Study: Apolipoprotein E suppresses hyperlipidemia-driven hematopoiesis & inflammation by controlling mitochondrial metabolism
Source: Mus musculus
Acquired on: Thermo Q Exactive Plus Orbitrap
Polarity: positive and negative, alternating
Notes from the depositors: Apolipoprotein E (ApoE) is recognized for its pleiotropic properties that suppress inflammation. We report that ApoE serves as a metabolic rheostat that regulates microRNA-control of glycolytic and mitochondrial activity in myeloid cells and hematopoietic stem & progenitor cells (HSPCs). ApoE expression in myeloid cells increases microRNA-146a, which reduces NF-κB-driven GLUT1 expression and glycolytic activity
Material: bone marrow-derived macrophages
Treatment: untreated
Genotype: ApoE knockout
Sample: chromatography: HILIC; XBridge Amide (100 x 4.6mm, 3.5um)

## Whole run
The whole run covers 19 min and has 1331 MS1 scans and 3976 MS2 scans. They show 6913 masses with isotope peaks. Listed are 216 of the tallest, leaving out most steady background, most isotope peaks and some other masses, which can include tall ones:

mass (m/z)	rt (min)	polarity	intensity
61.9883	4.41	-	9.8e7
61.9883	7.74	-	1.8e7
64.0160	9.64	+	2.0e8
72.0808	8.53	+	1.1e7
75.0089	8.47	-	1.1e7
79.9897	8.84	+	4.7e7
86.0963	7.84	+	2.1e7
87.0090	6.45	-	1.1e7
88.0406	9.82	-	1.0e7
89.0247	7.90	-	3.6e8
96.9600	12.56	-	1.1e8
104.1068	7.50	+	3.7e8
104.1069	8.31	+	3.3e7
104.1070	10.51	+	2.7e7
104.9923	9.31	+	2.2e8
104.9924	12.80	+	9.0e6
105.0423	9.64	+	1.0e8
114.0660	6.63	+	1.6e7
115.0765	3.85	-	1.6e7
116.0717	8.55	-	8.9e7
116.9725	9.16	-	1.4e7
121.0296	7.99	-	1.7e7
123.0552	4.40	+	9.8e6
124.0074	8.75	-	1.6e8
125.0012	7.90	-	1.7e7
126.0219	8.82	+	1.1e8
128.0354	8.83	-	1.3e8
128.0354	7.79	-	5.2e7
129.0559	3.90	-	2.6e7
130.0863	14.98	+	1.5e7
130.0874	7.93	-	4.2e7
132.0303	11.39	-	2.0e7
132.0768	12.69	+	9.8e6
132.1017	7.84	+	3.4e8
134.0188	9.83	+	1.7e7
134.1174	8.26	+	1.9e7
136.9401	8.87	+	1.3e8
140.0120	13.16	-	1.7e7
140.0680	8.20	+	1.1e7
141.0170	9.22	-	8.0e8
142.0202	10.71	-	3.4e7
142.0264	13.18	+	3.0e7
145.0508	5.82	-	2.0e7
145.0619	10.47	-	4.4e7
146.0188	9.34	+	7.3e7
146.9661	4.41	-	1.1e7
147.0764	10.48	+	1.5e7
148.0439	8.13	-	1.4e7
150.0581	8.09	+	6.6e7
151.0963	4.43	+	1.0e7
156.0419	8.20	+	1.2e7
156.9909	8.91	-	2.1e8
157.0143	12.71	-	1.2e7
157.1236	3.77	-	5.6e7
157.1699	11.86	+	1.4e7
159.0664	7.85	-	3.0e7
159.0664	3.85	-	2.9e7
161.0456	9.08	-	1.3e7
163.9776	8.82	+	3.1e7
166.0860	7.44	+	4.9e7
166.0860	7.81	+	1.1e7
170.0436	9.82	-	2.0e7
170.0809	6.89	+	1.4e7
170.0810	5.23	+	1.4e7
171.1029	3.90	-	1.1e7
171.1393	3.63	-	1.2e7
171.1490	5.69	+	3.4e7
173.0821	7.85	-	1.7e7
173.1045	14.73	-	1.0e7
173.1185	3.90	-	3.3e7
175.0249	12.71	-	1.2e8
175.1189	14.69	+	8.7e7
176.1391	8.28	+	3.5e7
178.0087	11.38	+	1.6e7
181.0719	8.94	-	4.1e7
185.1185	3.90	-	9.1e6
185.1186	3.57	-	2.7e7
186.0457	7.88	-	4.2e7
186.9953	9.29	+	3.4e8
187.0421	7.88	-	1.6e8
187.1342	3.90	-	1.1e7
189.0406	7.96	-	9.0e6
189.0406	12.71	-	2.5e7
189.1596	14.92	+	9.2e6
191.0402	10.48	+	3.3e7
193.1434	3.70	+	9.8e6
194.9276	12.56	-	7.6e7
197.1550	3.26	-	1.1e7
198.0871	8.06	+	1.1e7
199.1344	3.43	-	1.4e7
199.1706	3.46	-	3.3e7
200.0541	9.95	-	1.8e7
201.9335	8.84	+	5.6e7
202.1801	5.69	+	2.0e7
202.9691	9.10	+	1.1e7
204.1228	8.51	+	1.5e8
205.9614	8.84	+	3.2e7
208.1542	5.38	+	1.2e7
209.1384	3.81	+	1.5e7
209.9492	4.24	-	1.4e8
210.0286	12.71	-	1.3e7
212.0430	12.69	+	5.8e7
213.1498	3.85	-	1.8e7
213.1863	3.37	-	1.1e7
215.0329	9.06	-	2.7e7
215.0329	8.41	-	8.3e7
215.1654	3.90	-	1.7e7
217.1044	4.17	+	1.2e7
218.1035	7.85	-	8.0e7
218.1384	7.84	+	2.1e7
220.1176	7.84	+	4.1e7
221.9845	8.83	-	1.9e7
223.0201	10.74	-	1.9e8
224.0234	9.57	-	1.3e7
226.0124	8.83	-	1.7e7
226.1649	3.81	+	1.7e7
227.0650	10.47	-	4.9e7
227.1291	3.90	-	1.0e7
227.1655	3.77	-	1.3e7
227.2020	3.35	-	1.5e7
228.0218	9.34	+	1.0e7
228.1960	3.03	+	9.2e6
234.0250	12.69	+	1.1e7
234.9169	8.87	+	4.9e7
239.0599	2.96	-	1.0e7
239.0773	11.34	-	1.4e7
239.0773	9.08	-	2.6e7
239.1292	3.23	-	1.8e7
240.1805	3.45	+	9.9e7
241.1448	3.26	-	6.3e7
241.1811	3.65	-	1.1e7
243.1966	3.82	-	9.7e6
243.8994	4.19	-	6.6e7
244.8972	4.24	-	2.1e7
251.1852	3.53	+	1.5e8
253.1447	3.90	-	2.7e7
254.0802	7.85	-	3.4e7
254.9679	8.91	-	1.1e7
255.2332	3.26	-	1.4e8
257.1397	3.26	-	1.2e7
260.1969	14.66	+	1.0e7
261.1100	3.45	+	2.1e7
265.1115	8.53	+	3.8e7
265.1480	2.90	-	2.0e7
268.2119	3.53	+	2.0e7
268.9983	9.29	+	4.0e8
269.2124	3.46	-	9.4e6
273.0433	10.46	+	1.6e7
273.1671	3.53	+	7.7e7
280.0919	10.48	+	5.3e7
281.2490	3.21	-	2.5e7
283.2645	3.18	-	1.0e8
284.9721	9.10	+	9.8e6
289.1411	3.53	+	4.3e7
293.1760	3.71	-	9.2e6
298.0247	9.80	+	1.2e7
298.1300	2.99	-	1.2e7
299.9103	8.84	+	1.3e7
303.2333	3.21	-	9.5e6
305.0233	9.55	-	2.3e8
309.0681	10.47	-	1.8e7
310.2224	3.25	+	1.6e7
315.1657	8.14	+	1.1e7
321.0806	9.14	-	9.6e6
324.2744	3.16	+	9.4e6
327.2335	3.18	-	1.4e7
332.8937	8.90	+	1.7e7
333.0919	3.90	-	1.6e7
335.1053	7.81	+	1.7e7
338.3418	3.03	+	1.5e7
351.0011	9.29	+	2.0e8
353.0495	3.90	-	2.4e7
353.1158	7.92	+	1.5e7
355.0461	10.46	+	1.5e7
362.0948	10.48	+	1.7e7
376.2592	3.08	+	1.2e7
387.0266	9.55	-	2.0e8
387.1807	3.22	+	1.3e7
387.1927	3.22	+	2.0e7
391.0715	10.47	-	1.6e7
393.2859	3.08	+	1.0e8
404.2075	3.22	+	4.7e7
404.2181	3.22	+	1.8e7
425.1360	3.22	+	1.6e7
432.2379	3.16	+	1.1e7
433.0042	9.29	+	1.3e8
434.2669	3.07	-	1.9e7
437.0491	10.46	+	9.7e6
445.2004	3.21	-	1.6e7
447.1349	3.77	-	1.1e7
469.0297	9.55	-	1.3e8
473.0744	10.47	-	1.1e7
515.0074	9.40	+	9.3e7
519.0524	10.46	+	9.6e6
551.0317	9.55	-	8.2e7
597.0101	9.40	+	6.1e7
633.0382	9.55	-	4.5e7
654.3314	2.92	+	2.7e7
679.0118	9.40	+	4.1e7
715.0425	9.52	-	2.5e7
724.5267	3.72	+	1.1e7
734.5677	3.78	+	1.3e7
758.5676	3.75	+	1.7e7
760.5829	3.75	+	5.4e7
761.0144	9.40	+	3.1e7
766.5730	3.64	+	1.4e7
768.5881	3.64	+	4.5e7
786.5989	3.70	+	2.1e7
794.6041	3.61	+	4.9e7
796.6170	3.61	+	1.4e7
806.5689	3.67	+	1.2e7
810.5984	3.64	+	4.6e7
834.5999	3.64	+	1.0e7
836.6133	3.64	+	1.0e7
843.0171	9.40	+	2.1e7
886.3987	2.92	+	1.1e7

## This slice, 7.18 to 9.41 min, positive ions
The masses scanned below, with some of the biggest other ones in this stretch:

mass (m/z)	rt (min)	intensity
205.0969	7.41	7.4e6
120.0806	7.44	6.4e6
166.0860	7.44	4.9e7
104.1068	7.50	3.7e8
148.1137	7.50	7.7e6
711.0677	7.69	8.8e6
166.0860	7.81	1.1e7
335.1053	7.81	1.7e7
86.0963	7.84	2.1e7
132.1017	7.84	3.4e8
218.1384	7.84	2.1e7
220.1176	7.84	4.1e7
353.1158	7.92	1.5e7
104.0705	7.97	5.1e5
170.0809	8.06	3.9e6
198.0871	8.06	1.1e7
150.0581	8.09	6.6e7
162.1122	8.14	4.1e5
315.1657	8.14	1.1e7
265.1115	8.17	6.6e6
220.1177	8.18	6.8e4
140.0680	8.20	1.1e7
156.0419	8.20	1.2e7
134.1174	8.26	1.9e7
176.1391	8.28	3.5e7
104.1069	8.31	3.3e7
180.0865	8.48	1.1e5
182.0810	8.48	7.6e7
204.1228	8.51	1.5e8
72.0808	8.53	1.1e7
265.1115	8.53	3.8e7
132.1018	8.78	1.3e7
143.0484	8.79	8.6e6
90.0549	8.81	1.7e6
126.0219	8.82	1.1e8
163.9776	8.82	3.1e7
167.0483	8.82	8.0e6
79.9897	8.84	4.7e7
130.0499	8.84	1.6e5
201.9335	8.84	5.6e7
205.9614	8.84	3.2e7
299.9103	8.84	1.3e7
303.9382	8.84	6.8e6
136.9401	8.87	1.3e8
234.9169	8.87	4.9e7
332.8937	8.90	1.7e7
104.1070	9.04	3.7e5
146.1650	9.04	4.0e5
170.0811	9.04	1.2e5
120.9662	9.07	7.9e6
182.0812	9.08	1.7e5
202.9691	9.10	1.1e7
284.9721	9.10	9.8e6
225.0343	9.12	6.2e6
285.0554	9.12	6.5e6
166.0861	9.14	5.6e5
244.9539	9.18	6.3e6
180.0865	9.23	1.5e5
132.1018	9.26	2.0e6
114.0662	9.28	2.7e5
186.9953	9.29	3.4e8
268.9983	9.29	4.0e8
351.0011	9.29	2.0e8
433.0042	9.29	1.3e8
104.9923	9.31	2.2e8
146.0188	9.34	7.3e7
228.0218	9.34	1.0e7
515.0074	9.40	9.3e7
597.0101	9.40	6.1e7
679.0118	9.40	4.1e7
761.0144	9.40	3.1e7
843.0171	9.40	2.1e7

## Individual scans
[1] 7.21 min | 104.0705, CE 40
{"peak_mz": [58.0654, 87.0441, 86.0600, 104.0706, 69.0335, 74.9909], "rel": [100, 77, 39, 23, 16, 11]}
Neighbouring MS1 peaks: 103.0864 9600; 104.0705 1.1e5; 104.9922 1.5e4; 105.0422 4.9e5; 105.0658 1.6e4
C4H10NO2+; most likely C4H9NO2 as [M+H]+. No structure assigned.
Chance of each structure for C4H9NO2 [M+H]+:
  gamma-Aminobutyric acid, NCCCC(=O)O (21%)
  something else (79%)

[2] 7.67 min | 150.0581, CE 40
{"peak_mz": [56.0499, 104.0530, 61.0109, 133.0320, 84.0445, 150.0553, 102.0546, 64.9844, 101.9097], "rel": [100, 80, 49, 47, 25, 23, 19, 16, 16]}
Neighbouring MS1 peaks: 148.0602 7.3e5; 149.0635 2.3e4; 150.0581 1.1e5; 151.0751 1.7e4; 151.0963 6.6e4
Level 2: Methionine | C5H11NO2S | [M+H]+ | CSCCC(N)C(=O)O

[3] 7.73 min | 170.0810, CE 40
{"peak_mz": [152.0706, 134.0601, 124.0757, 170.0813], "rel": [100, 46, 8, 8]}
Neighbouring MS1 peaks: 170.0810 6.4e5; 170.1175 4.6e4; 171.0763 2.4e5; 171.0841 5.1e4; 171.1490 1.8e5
Neutral formula C8H11NO3 ([M+H]+); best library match pyridoxine, SMILES Cc1ncc(CO)c(CO)c1O.

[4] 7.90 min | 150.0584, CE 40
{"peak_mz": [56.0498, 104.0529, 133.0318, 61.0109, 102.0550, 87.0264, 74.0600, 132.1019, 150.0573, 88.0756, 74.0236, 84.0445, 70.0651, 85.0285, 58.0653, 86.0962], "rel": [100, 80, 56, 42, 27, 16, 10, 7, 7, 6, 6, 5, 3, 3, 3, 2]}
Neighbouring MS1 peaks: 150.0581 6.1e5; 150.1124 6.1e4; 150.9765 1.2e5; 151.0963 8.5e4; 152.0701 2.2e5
Putatively Methionine (C5H11NO2S, [M+H]+): CSCCC(N)C(=O)O

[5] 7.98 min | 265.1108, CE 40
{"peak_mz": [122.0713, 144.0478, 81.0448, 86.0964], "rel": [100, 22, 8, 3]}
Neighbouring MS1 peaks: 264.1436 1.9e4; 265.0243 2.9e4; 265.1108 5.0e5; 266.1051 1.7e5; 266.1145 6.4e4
The ion is C12H17N4OS+.

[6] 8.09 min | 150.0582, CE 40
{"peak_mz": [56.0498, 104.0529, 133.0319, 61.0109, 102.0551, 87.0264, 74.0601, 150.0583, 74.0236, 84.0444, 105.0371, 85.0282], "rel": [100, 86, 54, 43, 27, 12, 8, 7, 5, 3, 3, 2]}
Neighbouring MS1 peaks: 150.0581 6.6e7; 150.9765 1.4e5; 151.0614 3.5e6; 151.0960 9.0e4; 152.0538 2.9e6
Putatively Methionine (C5H11NO2S, [M+H]+): CSCCC(N)C(=O)O

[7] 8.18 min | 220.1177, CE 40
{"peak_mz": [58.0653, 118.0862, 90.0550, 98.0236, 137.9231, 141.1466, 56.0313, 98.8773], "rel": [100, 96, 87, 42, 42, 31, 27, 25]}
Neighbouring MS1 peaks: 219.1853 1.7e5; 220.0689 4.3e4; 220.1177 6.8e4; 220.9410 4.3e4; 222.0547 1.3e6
Losses from the precursor: C6H10O5 to 58.0653. Tentatively pantothenic acid, CC(C)(CO)C(O)C(=O)NCCC(=O)O (C9H17NO5, [M+H]+).
Chance of each structure for C9H17NO5 [M+H]+:
  pantothenic acid, CC(C)(CO)C(O)C(=O)NCCC(=O)O (52%)
  something else (48%)

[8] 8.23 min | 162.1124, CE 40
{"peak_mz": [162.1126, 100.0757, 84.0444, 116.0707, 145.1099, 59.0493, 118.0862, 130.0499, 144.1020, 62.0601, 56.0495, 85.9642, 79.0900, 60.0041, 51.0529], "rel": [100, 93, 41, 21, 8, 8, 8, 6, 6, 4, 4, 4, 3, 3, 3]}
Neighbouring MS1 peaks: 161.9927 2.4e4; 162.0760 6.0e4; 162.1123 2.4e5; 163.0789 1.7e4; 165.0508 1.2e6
The ion is C7H16NO3+.

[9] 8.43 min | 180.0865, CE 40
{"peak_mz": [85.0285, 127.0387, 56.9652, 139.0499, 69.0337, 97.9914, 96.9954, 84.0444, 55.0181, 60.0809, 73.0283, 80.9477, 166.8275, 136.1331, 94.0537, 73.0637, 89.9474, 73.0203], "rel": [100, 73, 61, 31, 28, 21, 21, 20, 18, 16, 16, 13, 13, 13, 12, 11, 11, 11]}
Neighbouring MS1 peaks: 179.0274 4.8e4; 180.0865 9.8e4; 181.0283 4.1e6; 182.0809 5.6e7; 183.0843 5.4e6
The ion is C6H14NO5+.
Chance of each structure:
  1,6-anhydro-b-glucose, OC1C2COC(O2)C(O)C1O as [M+NH4]+ (19%)
  2-amino-2-(hydroxymethyl)oxane-3,4,5-triol, NC1(CO)OCC(O)C(O)C1O as [M+H]+ (4%)
  something else (77%)

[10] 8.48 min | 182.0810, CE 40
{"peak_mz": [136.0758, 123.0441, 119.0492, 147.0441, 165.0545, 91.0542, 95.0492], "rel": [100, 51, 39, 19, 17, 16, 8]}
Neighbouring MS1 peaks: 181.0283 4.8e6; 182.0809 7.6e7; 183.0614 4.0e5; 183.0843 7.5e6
Putatively Tyrosine (C9H11NO3, [M+H]+): NC(Cc1ccc(O)cc1)C(=O)O Stereochemistry is not determined.

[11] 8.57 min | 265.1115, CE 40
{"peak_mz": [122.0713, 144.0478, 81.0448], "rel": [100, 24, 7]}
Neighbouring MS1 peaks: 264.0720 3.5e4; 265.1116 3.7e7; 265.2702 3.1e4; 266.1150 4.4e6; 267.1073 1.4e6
The ion is C12H17N4OS+.

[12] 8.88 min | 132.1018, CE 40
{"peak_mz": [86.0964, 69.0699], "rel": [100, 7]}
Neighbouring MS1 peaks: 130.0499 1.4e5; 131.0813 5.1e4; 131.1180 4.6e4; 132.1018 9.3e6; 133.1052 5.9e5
Losses from the precursor: CH2O2 to 86.0964. Tentatively Isoleucine, CCC(C)C(N)C(=O)O or a related isomer (C6H13NO2, [M+H]+).
Chance of each structure for C6H13NO2 [M+H]+:
  Isoleucine, CCC(C)C(N)C(=O)O (32%)
  Leucine, CC(C)CC(N)C(=O)O (9%)
  Norleucine, CCCCC(N)C(=O)O (3%)
  something else (56%)

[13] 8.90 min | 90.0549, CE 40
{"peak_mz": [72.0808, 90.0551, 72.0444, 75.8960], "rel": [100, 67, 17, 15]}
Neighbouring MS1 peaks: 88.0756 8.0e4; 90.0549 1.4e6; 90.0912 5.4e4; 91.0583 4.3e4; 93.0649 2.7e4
Losses from the precursor: H2O to 72.0444. C3H8NO2+; most likely C3H7NO2 as [M+H]+. No structure assigned.

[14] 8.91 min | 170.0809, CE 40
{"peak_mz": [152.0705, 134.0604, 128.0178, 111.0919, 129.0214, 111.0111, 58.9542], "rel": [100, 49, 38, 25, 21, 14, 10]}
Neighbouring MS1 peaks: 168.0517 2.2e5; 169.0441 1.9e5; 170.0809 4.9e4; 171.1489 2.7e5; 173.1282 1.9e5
Losses from the precursor: H2O to 152.0705, 2 H2O to 134.0604. Tentatively pyridoxine, Cc1ncc(CO)c(CO)c1O (C8H11NO3, [M+H]+). This scan alone may not settle the call.
Chance of each structure for C8H11NO3 [M+H]+:
  pyridoxine, Cc1ncc(CO)c(CO)c1O (59%)
  something else (41%)

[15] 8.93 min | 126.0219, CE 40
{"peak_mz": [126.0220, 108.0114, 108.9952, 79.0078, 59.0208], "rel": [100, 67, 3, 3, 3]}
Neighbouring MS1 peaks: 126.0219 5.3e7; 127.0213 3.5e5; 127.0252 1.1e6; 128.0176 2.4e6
Losses from the precursor: H2O to 108.0114. Tentatively Taurine, NCCS(=O)(=O)O (C2H7NO3S, [M+H]+).
Chance of each structure for C2H7NO3S [M+H]+:
  Taurine, NCCS(=O)(=O)O (66%)
  something else (34%)

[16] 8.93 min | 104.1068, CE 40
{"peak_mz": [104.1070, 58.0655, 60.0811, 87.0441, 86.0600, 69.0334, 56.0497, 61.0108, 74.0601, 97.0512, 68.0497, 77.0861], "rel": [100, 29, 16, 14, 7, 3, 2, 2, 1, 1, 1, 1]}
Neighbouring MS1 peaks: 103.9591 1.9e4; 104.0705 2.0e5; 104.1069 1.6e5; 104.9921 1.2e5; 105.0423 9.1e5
Losses from the precursor: C2H6O to 58.0655. Likely Choline, C[N+](C)(C)CCO or a close isomer (C5H14NO, [M]+). The spectrum may be mixed.
Chance of each structure for C5H14NO [M]+:
  Choline, C[N+](C)(C)CCO (47%)
  something else (53%)

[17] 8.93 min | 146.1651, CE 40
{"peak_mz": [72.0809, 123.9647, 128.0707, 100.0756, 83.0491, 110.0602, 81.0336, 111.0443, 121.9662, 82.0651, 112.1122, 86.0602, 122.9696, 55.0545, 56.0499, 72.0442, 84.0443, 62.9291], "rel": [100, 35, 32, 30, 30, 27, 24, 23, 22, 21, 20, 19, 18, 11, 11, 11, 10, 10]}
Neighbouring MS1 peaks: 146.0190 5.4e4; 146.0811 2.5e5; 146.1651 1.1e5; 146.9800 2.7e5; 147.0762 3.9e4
Tentative composition C7H20N3+. This scan alone may not settle the call. Much of the strong signal is not assigned to this ion. The spectrum may be mixed.

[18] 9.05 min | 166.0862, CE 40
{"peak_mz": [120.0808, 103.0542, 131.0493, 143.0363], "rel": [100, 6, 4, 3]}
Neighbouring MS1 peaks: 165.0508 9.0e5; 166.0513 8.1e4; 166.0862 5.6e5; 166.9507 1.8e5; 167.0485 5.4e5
Losses from the precursor: CH2O2 to 120.0808. Likely Phenylalanine, NC(Cc1ccccc1)C(=O)O (C9H11NO2, [M+H]+). Class: Carboxylic acids and derivatives.
Chance of each structure for C9H11NO2 [M+H]+:
  Phenylalanine, NC(Cc1ccccc1)C(=O)O (79%)
  something else (21%)

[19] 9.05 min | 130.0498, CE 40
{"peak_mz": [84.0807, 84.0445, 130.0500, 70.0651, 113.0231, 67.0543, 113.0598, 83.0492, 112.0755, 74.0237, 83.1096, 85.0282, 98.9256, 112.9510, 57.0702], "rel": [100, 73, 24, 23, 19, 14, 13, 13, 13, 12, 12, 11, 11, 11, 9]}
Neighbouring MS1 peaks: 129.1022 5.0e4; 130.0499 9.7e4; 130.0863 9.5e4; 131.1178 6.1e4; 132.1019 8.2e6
Losses from the precursor: CH2O2 to 84.0445. C5H8NO3+; most likely C5H7NO3 as [M+H]+. No structure assigned. The spectrum may be mixed.

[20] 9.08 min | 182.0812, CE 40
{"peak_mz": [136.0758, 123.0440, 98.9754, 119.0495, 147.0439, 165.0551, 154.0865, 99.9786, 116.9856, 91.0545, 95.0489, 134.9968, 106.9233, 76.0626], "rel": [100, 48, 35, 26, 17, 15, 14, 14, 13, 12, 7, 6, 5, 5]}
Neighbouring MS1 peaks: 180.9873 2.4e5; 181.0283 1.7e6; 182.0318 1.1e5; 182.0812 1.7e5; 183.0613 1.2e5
Losses from the precursor: NH3 to 165.0551, CO to 154.0865, H2O + NH3 to 147.0439, CH2O2 to 136.0758. Tentatively Tyrosine, NC(Cc1ccc(O)cc1)C(=O)O (C9H11NO3, [M+H]+). Class: Carboxylic acids and derivatives.
Chance of each structure for C9H11NO3 [M+H]+:
  Tyrosine, NC(Cc1ccc(O)cc1)C(=O)O (58%)
  something else (42%)

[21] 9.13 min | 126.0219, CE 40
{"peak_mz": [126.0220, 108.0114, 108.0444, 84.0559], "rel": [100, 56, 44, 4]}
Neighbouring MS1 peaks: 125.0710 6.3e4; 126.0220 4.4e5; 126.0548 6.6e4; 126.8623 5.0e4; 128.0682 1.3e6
Losses from the precursor: H2O to 108.0114. Likely Taurine, NCCS(=O)(=O)O (C2H7NO3S, [M+H]+).
Chance of each structure for C2H7NO3S [M+H]+:
  Taurine, NCCS(=O)(=O)O (76%)
  something else (24%)

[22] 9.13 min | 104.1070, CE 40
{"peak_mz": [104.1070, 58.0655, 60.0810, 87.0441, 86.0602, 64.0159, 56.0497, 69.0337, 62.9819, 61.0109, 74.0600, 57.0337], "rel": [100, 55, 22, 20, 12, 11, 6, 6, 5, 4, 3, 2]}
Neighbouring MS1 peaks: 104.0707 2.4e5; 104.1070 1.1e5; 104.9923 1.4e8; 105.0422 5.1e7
Losses from the precursor: C2H6O to 58.0655. Tentatively Choline, C[N+](C)(C)CCO (C5H14NO, [M]+). The spectrum may be mixed.
Chance of each structure for C5H14NO [M]+:
  Choline, C[N+](C)(C)CCO (62%)
  something else (38%)

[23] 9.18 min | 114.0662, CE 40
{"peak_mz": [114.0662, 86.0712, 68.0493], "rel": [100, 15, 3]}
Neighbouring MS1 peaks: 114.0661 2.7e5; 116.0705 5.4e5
Losses from the precursor: CO to 86.0712. The ion is C4H8N3O+. This scan alone may not settle the call.
Chance of each structure:
  Creatine, CN(CC(=O)O)C(=N)N as [M+H-H2O]+ (29%)
  Creatinine, CN1CC(=O)NC1=N as [M+H]+ (10%)
  something else (61%)

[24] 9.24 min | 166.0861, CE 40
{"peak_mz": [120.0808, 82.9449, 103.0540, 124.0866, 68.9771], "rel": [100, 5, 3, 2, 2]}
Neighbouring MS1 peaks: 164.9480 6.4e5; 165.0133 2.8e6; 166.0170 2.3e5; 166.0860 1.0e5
Losses from the precursor: CH2O2 to 120.0808. C9H12NO2+; most likely C9H11NO2 as [M+H]+. No structure assigned. The spectrum may be mixed.
Chance of each structure for C9H11NO2 [M+H]+:
  Phenylalanine, NC(Cc1ccccc1)C(=O)O (36%)
  something else (64%)

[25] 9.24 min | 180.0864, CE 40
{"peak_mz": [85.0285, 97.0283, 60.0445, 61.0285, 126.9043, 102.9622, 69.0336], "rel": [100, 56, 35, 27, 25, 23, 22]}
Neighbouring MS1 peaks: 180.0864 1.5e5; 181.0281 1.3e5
Tentatively 2-amino-3,4,5,6-tetrahydroxyhexanal, NC(C=O)C(O)C(O)C(O)CO (C6H13NO5, [M+H]+).
Chance of each structure for C6H13NO5 [M+H]+:
  2-amino-3,4,5,6-tetrahydroxyhexanal, NC(C=O)C(O)C(O)C(O)CO (52%)
  2-amino-6-(hydroxymethyl)oxane-3,4,5-triol, NC1OC(CO)C(O)C(O)C1O (10%)
  6-(aminomethyl)oxane-2,3,4,5-tetrol, NCC1OC(O)C(O)C(O)C1O (4%)
  something else (34%)

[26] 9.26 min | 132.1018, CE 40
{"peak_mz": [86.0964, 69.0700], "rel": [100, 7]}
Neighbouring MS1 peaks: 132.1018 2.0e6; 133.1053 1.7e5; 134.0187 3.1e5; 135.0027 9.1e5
Losses from the precursor: CH2O2 to 86.0964. Tentatively Isoleucine, CCC(C)C(N)C(=O)O or a related isomer (C6H13NO2, [M+H]+).
Chance of each structure for C6H13NO2 [M+H]+:
  Isoleucine, CCC(C)C(N)C(=O)O (32%)
  Leucine, CC(C)CC(N)C(=O)O (9%)
  Norleucine, CCCCC(N)C(=O)O (3%)
  something else (56%)

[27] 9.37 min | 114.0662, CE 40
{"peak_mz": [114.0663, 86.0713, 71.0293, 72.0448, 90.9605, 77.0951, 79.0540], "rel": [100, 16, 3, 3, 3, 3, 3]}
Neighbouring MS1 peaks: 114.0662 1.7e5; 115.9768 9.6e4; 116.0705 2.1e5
Losses from the precursor: CO to 86.0713. C4H8N3O+; most likely C4H7N3O as [M+H]+. No structure assigned. This scan alone may not settle the call.
Chance of each structure for C4H7N3O [M+H]+:
  Creatinine, Cn1cc(O)nc1N (31%)
  something else (69%)

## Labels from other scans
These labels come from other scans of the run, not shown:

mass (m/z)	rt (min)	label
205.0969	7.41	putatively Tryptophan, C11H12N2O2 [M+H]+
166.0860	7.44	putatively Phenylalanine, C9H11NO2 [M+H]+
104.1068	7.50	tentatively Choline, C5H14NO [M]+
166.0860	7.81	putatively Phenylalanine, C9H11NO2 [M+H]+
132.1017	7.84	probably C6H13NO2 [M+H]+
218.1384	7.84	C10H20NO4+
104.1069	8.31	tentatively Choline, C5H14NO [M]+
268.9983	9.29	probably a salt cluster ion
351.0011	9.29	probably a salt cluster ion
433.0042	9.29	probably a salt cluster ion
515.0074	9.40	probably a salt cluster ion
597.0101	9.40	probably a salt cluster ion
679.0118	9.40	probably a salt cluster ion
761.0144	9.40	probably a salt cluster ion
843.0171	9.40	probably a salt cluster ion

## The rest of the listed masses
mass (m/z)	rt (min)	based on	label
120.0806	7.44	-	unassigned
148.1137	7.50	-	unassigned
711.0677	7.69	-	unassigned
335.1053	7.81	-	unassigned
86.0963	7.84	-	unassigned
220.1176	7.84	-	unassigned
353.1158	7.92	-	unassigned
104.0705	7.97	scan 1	probably C4H9NO2 [M+H]+
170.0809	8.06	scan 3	putatively pyridoxine, C8H11NO3 [M+H]+
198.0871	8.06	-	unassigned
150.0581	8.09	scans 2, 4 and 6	putatively Methionine, C5H11NO2S [M+H]+
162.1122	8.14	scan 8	C7H16NO3+
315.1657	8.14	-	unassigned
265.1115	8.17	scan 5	C12H17N4OS+
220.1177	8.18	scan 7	tentatively pantothenic acid, C9H17NO5 [M+H]+
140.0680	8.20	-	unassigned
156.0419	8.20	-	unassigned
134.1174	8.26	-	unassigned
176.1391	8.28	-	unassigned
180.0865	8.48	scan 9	C6H14NO5+
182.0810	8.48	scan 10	putatively Tyrosine, C9H11NO3 [M+H]+
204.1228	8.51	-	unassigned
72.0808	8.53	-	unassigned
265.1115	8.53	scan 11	C12H17N4OS+
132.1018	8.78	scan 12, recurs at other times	tentatively Isoleucine or an isomer, C6H13NO2 [M+H]+ (perhaps background, or a peak's tail)
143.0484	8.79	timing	probably [M+NH4]+ of the molecule that gives 126.0219 (likely Taurine)
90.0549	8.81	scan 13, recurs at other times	probably C3H7NO2 [M+H]+ (perhaps background, or a peak's tail)
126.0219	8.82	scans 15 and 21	likely Taurine, C2H7NO3S [M+H]+
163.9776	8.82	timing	probably [M+K]+ of the molecule that gives 126.0219 (likely Taurine)
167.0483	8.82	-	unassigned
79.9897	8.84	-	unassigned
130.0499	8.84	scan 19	probably C5H7NO3 [M+H]+ (the spectrum may be mixed)
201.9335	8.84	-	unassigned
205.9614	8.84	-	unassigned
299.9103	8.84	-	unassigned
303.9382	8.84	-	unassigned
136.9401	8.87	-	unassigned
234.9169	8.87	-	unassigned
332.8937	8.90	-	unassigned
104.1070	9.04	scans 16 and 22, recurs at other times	likely Choline or an isomer, C5H14NO [M]+ (the spectrum may be mixed) (perhaps background, or a peak's tail)
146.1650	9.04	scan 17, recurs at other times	tentatively C7H20N3+ (the spectrum may be mixed) (perhaps background, or a peak's tail)
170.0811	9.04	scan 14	tentatively pyridoxine, C8H11NO3 [M+H]+
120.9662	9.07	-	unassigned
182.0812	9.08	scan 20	tentatively Tyrosine, C9H11NO3 [M+H]+
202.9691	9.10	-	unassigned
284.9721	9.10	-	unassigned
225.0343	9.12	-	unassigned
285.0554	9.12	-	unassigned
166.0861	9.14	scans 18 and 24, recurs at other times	likely Phenylalanine, C9H11NO2 [M+H]+ (perhaps background, or a peak's tail)
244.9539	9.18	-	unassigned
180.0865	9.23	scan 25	tentatively 2-amino-3,4,5,6-tetrahydroxyhexanal, C6H13NO5 [M+H]+
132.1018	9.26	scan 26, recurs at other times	tentatively Isoleucine or an isomer, C6H13NO2 [M+H]+ (perhaps background, or a peak's tail)
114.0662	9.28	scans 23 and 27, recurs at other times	probably C4H7N3O [M+H]+ (perhaps background, or a peak's tail)
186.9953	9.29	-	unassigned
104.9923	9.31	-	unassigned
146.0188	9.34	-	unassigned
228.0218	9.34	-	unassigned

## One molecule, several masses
- At 8.82 min, 3 masses probably come from one molecule, likely Taurine (C2H7NO3S): 126.0219 [M+H]+, 143.0484 [M+NH4]+ and 163.9776 [M+K]+.